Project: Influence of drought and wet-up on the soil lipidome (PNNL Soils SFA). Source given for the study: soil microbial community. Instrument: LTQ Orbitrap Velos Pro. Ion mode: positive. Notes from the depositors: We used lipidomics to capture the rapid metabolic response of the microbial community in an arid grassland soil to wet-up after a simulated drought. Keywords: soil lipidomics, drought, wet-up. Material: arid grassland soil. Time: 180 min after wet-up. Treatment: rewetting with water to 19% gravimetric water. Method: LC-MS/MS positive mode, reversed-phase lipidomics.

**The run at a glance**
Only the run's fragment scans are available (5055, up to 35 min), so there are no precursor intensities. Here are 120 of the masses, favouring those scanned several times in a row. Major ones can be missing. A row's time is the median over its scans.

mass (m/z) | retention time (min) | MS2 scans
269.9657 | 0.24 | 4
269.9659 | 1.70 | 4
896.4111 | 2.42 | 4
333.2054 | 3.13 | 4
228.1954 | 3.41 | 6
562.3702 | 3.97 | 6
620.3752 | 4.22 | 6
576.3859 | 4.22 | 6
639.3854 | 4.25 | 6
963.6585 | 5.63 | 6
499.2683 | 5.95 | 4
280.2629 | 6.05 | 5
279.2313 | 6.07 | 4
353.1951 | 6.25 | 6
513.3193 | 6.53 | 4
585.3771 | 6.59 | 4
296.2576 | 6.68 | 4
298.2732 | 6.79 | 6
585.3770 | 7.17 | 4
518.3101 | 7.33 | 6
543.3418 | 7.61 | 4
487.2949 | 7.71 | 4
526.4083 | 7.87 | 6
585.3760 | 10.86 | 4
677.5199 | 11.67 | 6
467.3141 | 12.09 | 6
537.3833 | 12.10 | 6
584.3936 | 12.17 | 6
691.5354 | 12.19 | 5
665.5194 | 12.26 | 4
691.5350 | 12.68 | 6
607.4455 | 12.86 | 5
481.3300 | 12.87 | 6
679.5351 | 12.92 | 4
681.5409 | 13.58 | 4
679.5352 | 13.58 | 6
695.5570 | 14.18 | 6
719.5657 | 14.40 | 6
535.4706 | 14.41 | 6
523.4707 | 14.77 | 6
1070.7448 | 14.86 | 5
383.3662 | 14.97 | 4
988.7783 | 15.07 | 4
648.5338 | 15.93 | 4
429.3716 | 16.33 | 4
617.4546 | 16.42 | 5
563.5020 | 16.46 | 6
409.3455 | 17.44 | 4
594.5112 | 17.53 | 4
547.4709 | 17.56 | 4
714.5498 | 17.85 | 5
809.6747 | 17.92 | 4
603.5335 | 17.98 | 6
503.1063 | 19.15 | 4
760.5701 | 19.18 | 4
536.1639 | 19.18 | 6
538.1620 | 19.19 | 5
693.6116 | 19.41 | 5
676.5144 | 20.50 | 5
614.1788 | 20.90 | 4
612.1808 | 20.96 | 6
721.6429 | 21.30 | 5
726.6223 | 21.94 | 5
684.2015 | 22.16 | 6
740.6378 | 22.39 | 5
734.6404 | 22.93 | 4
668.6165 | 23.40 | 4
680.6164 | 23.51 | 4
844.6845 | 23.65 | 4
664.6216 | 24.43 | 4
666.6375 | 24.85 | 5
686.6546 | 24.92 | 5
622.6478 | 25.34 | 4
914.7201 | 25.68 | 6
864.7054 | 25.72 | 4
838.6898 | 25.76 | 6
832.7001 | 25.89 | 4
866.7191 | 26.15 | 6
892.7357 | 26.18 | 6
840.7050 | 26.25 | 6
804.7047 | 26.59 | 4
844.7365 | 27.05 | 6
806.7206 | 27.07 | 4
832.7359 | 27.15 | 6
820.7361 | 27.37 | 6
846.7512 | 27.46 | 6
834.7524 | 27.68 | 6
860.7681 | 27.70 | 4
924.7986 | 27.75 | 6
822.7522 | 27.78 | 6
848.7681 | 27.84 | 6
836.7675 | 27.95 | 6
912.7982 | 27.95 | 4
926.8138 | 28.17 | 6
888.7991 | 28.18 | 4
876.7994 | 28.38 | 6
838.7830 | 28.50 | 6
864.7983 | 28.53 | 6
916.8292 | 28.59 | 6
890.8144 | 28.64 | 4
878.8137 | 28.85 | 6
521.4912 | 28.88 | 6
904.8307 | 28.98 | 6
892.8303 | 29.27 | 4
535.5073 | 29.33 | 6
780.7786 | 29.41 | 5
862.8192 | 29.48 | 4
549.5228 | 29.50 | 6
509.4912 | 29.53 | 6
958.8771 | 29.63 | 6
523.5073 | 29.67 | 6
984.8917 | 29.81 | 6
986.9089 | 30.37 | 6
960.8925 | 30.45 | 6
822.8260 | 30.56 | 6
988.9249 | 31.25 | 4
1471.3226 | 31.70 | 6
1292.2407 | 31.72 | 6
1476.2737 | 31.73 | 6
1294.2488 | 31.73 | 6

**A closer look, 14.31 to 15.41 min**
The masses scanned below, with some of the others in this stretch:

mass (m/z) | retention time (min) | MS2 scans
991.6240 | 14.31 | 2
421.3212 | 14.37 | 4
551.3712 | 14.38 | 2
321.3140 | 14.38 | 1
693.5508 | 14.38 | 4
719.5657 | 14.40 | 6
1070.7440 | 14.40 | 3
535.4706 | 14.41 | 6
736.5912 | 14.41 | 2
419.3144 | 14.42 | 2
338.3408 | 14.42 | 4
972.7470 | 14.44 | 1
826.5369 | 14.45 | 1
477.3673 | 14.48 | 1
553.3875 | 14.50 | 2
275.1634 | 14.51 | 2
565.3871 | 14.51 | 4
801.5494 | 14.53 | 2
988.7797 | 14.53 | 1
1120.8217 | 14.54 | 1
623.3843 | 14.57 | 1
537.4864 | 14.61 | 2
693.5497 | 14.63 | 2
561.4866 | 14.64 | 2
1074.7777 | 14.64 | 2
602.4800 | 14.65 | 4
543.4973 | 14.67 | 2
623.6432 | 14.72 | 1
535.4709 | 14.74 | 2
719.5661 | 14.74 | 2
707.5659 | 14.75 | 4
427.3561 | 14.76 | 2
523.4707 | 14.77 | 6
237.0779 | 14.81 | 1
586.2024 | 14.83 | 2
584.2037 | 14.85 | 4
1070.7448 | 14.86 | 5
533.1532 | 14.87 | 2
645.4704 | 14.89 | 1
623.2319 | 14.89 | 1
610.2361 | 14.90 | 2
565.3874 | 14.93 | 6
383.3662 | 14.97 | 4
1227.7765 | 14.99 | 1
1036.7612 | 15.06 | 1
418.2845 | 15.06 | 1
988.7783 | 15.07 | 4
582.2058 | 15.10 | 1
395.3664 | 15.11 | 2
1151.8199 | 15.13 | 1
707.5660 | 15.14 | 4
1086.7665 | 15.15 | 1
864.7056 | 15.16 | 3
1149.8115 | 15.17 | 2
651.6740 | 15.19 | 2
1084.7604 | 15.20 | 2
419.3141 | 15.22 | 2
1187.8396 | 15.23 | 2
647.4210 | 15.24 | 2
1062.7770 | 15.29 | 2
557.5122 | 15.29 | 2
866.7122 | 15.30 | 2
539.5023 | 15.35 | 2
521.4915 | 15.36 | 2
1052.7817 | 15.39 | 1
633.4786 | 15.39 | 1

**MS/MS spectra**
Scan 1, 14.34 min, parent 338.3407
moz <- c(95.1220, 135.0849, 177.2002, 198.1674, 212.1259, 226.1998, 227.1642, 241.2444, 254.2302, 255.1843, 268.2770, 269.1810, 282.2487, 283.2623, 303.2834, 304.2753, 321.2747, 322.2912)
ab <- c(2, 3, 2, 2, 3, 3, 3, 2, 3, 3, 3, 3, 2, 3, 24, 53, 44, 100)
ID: Best ion formula, uncertain: C22H44NO+. This scan alone may not settle the call. Some main peaks are unassigned, so the spectrum may be mixed.

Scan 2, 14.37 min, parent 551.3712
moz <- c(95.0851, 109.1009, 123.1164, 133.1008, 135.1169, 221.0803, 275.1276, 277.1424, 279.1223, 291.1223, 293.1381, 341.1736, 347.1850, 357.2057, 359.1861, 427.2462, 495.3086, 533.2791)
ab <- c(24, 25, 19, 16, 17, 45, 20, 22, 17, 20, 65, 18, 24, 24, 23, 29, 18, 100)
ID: Best ion formula, uncertain: C35H51O5+. Estimated probability 0.72. Class: Prenol lipids.
Possible structures for C35H50O5 [M+H]+ (probability): CC(C)=CCCC1(C)C(CC=C(C)C)CC2(CC=C(C)C)C(=O)C1(C(=O)C(C)C)C(=O)C1=C2OC(C)(C)C2OC12 (in silico) 0.06 | CC(C)=CCCC(C)=CCC12CC3C(C4OC4(C)C)C(CC=C(C)C)(C1=O)C(=O)C(C(=O)C(C)C)(C2=O)C3(C)C 0.04 | none of these 0.90
Fragment ions: 495.3086 C31H43O5+ loss of C4H8 | 427.2462 C26H35O5+ | 357.2057 C22H29O4+ | 347.1850 C20H27O5+ | 341.1736 C21H25O4+ | 293.1381 C16H21O5+ | 291.1223 C16H19O5+ | 279.1223 C15H19O5+ | 277.1424 C16H21O4+ | 275.1276 C16H19O4+ | 221.0803 C12H13O4+ | 135.1169 C10H15+ | 133.1008 C10H13+ | 123.1164 C9H15+ | 109.1009 C8H13+ | 95.0851 C7H11+

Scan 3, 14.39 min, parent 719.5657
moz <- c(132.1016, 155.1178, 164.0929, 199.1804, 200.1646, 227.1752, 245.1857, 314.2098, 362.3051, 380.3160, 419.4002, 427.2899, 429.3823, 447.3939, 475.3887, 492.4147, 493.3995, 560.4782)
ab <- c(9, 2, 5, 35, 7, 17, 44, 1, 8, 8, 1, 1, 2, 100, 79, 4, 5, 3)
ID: Small ions: 164.0929 C7H10N5+, 132.1016 C6H14NO2+. Ranked ion formulas (unconfirmed): C41H75N4O6+, score 0.13. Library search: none.

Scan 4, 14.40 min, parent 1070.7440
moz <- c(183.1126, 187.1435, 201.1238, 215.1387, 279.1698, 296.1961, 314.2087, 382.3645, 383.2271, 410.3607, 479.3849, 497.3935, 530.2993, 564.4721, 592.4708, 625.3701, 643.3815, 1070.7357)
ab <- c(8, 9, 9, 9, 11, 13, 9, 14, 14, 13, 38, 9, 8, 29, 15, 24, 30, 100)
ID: Formula: undetermined. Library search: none.

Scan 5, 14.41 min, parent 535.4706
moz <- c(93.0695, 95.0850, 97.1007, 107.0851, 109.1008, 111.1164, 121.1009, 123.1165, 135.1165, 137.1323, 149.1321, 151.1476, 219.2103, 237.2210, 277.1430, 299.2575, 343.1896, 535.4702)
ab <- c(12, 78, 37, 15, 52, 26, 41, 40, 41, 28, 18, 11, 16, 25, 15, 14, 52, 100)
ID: Small ions: 151.1476 C11H19+, 149.1321 C11H17+, 137.1323 C10H17+, 135.1165 C10H15+, 123.1165 C9H15+, 121.1009 C9H13+, 111.1164 C8H15+, 109.1008 C8H13+, 107.0851 C8H11+, 97.1007 C7H13+, 95.0850 C7H11+, 93.0695 C7H9+. Formula: undetermined. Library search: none.

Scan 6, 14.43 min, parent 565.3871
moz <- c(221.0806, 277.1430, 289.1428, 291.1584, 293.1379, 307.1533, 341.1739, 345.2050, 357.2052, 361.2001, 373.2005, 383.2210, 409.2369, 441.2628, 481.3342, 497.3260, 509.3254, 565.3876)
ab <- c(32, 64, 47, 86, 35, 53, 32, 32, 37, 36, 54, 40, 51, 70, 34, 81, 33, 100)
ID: Likely formula C36H52O5 ([M+H]+, ion C36H53O5+). Estimated probability 0.83.
Fragment ions: 565.3876 C36H53O5+ precursor | 509.3254 C32H45O5+ loss of C4H8 | 497.3260 C31H45O5+ loss of C5H8 | 441.2628 C27H37O5+ | 409.2369 C26H33O4+ | 383.2210 C24H31O4+ | 373.2005 C22H29O5+ | 361.2001 C21H29O5+ | 357.2052 C22H29O4+ | 345.2050 C21H29O4+ | 341.1739 C21H25O4+ | 307.1533 C17H23O5+ | 293.1379 C16H21O5+ | 291.1584 C17H23O4+ | 289.1428 C17H21O4+ | 277.1430 C16H21O4+ | 221.0806 C12H13O4+

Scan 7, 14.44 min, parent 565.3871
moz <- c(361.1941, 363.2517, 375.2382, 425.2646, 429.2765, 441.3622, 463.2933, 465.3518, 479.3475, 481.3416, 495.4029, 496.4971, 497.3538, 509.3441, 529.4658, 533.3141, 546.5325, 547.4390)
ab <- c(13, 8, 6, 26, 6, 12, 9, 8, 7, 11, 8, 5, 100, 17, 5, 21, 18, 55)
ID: The ion is C36H53O5+. This scan alone may not settle the call. Some main peaks are unassigned, so the spectrum may be mixed.

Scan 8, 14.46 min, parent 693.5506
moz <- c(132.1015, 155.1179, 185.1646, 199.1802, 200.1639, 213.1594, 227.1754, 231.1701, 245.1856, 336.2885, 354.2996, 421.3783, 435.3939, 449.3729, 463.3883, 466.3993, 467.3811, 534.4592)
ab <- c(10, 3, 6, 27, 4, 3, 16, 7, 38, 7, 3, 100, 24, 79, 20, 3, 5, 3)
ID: Small ions: 132.1015 C6H14NO2+. Ranked ion formulas (unconfirmed): C39H73N4O6+, score 0.13. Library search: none.

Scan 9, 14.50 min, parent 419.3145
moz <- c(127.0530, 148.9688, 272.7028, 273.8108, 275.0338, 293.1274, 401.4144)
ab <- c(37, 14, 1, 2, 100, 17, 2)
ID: The ion is C26H43O4+. This scan alone may not settle the call. Some main peaks are unassigned, so the spectrum may be mixed.

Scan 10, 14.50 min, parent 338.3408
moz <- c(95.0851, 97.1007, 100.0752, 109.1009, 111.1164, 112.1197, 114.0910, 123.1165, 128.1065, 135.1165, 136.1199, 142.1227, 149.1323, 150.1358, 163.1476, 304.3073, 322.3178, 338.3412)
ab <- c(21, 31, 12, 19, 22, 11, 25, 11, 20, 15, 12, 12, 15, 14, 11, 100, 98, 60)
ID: The ion is C22H44NO+.

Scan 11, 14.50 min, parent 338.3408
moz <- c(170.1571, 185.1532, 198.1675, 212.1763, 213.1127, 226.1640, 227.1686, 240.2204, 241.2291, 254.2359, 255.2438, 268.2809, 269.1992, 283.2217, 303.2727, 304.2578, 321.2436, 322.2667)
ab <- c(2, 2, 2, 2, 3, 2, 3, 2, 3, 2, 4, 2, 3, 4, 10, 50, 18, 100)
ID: Best ion formula, uncertain: C22H44NO+. This scan alone may not settle the call. Some main peaks are unassigned, so the spectrum may be mixed.

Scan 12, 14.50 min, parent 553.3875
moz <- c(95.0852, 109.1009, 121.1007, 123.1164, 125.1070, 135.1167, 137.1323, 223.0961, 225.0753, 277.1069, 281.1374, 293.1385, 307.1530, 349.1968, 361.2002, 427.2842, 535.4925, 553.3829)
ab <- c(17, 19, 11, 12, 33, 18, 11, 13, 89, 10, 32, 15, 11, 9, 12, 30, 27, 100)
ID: Small ions: 137.1323 C10H17+, 135.1167 C10H15+, 125.1070 C7H13N2+, 123.1164 C9H15+, 121.1007 C9H13+, 109.1009 C8H13+, 95.0852 C7H11+. Formula: undetermined. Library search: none.

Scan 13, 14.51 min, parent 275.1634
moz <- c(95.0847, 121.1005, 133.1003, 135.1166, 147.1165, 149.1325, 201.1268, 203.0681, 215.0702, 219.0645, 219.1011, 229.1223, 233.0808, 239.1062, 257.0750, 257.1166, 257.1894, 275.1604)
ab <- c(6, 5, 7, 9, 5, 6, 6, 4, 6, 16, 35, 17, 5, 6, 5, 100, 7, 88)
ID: Losses from the precursor: C2H6O to 229.1223, C4H8 to 219.1011. Small ions: 149.1325 C11H17+, 147.1165 C11H15+, 135.1166 C10H15+, 133.1003 C10H13+, 95.0847 C7H11+. Formula: undetermined. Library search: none.

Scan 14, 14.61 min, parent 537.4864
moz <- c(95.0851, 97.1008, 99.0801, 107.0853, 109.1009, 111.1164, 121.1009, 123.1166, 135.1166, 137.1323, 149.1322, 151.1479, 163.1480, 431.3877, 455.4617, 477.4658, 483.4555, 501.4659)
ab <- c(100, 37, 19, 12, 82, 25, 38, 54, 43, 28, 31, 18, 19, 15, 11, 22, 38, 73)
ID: The ion is C34H65O4+. Estimated probability 1.00.
Fragment ions: 501.4659 C34H61O2+ loss of 2 H2O | 483.4555 C34H59O+ loss of 3 H2O | 477.4658 C32H61O2+ loss of C2H4O2 | 163.1480 C12H19+ | 151.1479 C11H19+ | 149.1322 C11H17+ | 137.1323 C10H17+ | 135.1166 C10H15+ | 123.1166 C9H15+ | 121.1009 C9H13+ | 111.1164 C8H15+ | 109.1009 C8H13+ | 107.0853 C8H11+ | 99.0801 C6H11O+ | 97.1008 C7H13+ | 95.0851 C7H11+

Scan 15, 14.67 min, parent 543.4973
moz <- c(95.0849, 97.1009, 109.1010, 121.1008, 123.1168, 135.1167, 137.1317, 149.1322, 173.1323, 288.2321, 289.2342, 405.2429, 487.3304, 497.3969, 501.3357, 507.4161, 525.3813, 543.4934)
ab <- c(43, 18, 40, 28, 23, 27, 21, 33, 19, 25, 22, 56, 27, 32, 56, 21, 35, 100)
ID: Small ions: 173.1323 C13H17+, 149.1322 C11H17+, 137.1317 C10H17+, 135.1167 C10H15+, 123.1168 C9H15+, 121.1008 C9H13+, 109.1010 C8H13+, 97.1009 C7H13+, 95.0849 C7H11+. Formula: undetermined. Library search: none.

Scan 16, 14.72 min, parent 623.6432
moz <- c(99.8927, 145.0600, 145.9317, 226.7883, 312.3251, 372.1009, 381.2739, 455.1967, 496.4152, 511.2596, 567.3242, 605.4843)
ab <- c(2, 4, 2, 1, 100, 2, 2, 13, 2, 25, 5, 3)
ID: Best ion formula, uncertain: C40H83N2O2+. This scan alone may not settle the call. Estimated probability 0.72.
Fragment ions: 312.3251 C20H42NO+

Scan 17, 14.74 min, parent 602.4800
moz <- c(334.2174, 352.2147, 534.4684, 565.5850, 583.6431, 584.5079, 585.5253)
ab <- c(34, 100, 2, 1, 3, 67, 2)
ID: Best ion formula, uncertain: C34H68NO5S+. This scan alone may not settle the call. Estimated probability 0.86.
Possible structures for C34H69NO6S [M+H-H2O]+ (probability): Sulfobacin A, CC(C)CCCCCCCCCCCC(O)CC(=O)NC(CS(=O)(=O)O)C(O)CCCCCCCCCCCC(C)C 0.14 | none of these 0.86
Fragment ions: 352.2147 C16H34NO5S+

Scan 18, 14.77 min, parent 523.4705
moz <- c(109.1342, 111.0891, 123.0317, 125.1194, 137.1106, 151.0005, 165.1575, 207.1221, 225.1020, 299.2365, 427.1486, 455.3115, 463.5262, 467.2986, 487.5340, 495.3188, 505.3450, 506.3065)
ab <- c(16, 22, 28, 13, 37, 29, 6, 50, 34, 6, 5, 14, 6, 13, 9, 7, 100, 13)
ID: The ion is C33H63O4+. This scan alone may not settle the call.

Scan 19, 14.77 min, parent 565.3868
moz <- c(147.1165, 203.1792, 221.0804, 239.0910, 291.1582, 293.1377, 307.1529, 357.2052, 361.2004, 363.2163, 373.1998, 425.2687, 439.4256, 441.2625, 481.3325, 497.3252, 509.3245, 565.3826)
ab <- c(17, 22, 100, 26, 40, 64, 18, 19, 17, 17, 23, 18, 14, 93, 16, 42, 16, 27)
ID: Likely formula C36H52O5 ([M+H]+, ion C36H53O5+). Estimated probability 0.79.
Possible structures for C36H52O5 [M+H]+ (probability): CCC(C)C(=O)C12C(=O)C3=C(OC(C)(C)C4OC34)C(CC=C(C)C)(CC(CC=C(C)C)C1(C)CCC=C(C)C)C2=O (in silico) 0.14 | none of these 0.86
Fragment ions: 565.3826 C36H53O5+ precursor | 509.3245 C32H45O5+ loss of C4H8 | 497.3252 C31H45O5+ loss of C5H8 | 441.2625 C27H37O5+ | 425.2687 C27H37O4+ | 373.1998 C22H29O5+ | 363.2163 C21H31O5+ | 361.2004 C21H29O5+ | 357.2052 C22H29O4+ | 307.1529 C17H23O5+ | 293.1377 C16H21O5+ | 291.1582 C17H23O4+ | 239.0910 C12H15O5+ | 221.0804 C12H13O4+ | 203.1792 C15H23+ | 147.1165 C11H15+

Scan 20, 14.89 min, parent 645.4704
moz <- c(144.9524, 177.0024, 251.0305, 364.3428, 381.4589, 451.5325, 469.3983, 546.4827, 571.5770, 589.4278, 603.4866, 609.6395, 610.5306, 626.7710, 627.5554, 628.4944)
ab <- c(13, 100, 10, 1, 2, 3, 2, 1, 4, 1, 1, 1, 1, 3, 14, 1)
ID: Best ion formula, uncertain: C39H65O7+. This scan alone may not settle the call. Estimated probability 0.85.
Possible structures (probability): COc1cc(C=CC(=O)OCCCCCCCCCCCCCCCCCCCCCCCCCC(=O)OCC(O)CO)ccc1O as [M+H-H2O]+ 0.22 | COc1cc(C=CC(=O)OCC2COC(=O)CCCCCCCCCCCCCCCCCCCCCCCCCO2)ccc1O as [M+H]+ (in silico) 0.09 | none of these 0.69
Fragment ions: 177.0024 C5H5O7+

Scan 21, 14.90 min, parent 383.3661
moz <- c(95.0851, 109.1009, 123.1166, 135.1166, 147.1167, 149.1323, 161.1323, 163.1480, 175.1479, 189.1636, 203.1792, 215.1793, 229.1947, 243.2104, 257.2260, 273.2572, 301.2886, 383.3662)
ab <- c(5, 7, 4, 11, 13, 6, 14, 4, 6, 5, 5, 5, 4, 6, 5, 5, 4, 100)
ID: The ion is C28H47+. Estimated probability 1.00. Class: Steroids and steroid derivatives.
Fragment ions: 383.3662 C28H47+ precursor | 301.2886 C22H37+ loss of C6H10 | 273.2572 C20H33+ | 257.2260 C19H29+ | 243.2104 C18H27+ | 229.1947 C17H25+ | 215.1793 C16H23+ | 203.1792 C15H23+ | 189.1636 C14H21+ | 175.1479 C13H19+ | 163.1480 C12H19+ | 161.1323 C12H17+ | 149.1323 C11H17+ | 147.1167 C11H15+ | 135.1166 C10H15+ | 123.1166 C9H15+ | 109.1009 C8H13+ | 95.0851 C7H11+

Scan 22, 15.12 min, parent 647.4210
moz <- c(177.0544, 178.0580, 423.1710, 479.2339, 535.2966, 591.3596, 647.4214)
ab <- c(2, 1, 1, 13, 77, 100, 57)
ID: Losses from the precursor: C4H8 to 591.3596. Ranked ion formulas (unconfirmed): C41H60O4P+, score 0.27. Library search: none.

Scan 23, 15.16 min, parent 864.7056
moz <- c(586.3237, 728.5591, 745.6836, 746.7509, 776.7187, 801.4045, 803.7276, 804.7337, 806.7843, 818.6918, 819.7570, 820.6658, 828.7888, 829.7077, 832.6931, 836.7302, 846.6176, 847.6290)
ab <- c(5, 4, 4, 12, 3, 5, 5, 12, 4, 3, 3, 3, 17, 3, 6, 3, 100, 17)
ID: Best ion formula, uncertain: C55H94NO6+. Some main peaks are unassigned, so the spectrum may be mixed.

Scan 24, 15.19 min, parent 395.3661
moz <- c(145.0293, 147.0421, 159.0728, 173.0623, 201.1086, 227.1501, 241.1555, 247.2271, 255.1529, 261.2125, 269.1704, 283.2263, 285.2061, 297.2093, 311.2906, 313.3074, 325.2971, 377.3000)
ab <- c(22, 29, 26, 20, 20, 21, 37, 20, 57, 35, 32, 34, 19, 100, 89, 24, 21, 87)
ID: Best ion formula, uncertain: C29H47+. This scan alone may not settle the call. Some main peaks are unassigned, so the spectrum may be mixed.

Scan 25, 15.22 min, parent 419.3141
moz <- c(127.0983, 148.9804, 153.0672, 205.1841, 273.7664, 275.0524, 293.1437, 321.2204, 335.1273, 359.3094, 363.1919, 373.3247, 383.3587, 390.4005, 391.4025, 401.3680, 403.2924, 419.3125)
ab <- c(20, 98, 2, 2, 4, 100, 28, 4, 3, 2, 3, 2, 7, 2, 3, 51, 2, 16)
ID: Best ion formula, uncertain: C26H43O4+. This scan alone may not settle the call. Some main peaks are unassigned, so the spectrum may be mixed.

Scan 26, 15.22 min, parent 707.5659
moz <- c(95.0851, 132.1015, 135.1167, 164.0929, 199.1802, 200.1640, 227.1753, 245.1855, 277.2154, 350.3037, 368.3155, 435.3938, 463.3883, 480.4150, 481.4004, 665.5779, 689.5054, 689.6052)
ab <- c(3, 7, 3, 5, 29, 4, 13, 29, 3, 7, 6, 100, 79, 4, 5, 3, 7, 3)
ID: Small ions: 132.1015 C6H14NO2+. Ranked ion formulas (unconfirmed): C40H75N4O6+, score 0.12. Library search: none.

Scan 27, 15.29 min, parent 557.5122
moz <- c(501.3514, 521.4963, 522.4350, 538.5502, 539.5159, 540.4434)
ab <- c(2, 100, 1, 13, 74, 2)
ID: Best ion formula, uncertain: C34H69O5+. This scan alone may not settle the call.

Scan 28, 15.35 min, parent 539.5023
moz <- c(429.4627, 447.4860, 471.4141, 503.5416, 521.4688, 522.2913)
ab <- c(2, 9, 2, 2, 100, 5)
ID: The ion is C34H67O4+. This scan alone may not settle the call. Some main peaks are unassigned, so the spectrum may be mixed.

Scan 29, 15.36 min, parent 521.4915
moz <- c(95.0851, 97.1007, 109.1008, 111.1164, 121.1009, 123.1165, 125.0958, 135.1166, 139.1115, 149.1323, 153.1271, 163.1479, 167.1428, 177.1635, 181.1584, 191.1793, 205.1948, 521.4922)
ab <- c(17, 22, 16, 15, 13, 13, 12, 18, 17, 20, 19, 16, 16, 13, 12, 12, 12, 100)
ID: The ion is C34H65O3+. Another ion of the same compound would help confirm this. Estimated probability 0.93.
Fragment ions: 521.4922 C34H65O3+ precursor | 205.1948 C15H25+ | 191.1793 C14H23+ | 181.1584 C12H21O+ | 177.1635 C13H21+ | 167.1428 C11H19O+ | 163.1479 C12H19+ | 153.1271 C10H17O+ | 149.1323 C11H17+ | 139.1115 C9H15O+ | 135.1166 C10H15+ | 125.0958 C8H13O+ | 123.1165 C9H15+ | 121.1009 C9H13+ | 111.1164 C8H15+ | 109.1008 C8H13+ | 97.1007 C7H13+ | 95.0851 C7H11+

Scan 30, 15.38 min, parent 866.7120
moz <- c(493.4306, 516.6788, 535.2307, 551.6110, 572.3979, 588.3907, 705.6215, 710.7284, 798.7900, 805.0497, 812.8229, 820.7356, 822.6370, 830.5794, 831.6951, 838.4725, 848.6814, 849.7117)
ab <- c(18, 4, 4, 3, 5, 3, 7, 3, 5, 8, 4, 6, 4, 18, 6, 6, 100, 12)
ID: Best ion formula, uncertain: C55H94NO6+. The selected precursor is its M+2 isotope peak.

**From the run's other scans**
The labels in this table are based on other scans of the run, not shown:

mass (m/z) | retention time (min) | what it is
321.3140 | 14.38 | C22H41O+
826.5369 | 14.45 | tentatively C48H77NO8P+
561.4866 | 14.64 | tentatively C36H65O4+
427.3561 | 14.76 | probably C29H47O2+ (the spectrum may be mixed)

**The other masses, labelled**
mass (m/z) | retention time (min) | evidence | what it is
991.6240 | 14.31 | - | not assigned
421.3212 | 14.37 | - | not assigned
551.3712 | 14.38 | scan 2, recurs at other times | tentatively C35H51O5+ (perhaps background, or a peak's tail)
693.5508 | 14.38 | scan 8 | not assigned
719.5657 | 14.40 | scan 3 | not assigned
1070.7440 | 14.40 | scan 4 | not assigned
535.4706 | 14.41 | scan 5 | not assigned
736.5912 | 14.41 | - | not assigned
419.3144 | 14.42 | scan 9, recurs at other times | probably C26H43O4+ (the spectrum may be mixed) (perhaps background, or a peak's tail)
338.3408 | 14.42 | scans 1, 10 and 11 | tentatively C22H44NO+ (the spectrum may be mixed)
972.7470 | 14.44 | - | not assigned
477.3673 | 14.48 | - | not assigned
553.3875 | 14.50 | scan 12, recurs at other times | not assigned (perhaps background, or a peak's tail)
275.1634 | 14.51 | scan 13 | not assigned
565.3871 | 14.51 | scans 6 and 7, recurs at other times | probably C36H52O5 [M+H]+ (perhaps background, or a peak's tail)
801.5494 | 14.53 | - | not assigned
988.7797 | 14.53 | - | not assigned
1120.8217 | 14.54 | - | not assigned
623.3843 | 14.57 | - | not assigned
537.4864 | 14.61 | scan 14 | C34H65O4+
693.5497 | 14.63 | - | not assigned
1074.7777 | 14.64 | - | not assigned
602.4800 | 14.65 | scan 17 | tentatively C34H68NO5S+
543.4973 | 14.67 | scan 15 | not assigned
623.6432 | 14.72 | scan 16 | tentatively C40H83N2O2+
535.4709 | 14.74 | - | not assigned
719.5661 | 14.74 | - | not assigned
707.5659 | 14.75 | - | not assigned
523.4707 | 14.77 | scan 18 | probably C33H63O4+
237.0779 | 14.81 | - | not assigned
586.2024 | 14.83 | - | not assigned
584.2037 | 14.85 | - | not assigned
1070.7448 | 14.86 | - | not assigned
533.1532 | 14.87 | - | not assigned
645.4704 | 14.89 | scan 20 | tentatively C39H65O7+
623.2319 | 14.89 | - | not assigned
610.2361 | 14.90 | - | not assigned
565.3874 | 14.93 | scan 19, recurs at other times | probably C36H52O5 [M+H]+ (perhaps background, or a peak's tail)
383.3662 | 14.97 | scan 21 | C28H47+
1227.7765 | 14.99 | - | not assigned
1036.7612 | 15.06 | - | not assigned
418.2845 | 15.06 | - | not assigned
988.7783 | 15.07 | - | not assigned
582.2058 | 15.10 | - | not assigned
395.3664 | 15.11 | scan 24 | tentatively C29H47+ (the spectrum may be mixed)
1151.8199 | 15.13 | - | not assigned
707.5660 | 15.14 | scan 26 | not assigned
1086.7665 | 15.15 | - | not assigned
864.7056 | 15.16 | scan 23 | tentatively C55H94NO6+ (the spectrum may be mixed)
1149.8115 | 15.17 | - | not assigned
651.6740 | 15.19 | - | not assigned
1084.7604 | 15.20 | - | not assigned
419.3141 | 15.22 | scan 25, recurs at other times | tentatively C26H43O4+ (the spectrum may be mixed) (perhaps background, or a peak's tail)
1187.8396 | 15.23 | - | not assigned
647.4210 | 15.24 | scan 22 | not assigned
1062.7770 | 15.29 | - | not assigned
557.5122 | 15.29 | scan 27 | tentatively C34H69O5+
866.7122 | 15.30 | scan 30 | perhaps an isotope peak of C55H94NO6+
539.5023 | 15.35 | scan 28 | probably C34H67O4+ (the spectrum may be mixed)
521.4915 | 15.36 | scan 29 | probably C34H65O3+
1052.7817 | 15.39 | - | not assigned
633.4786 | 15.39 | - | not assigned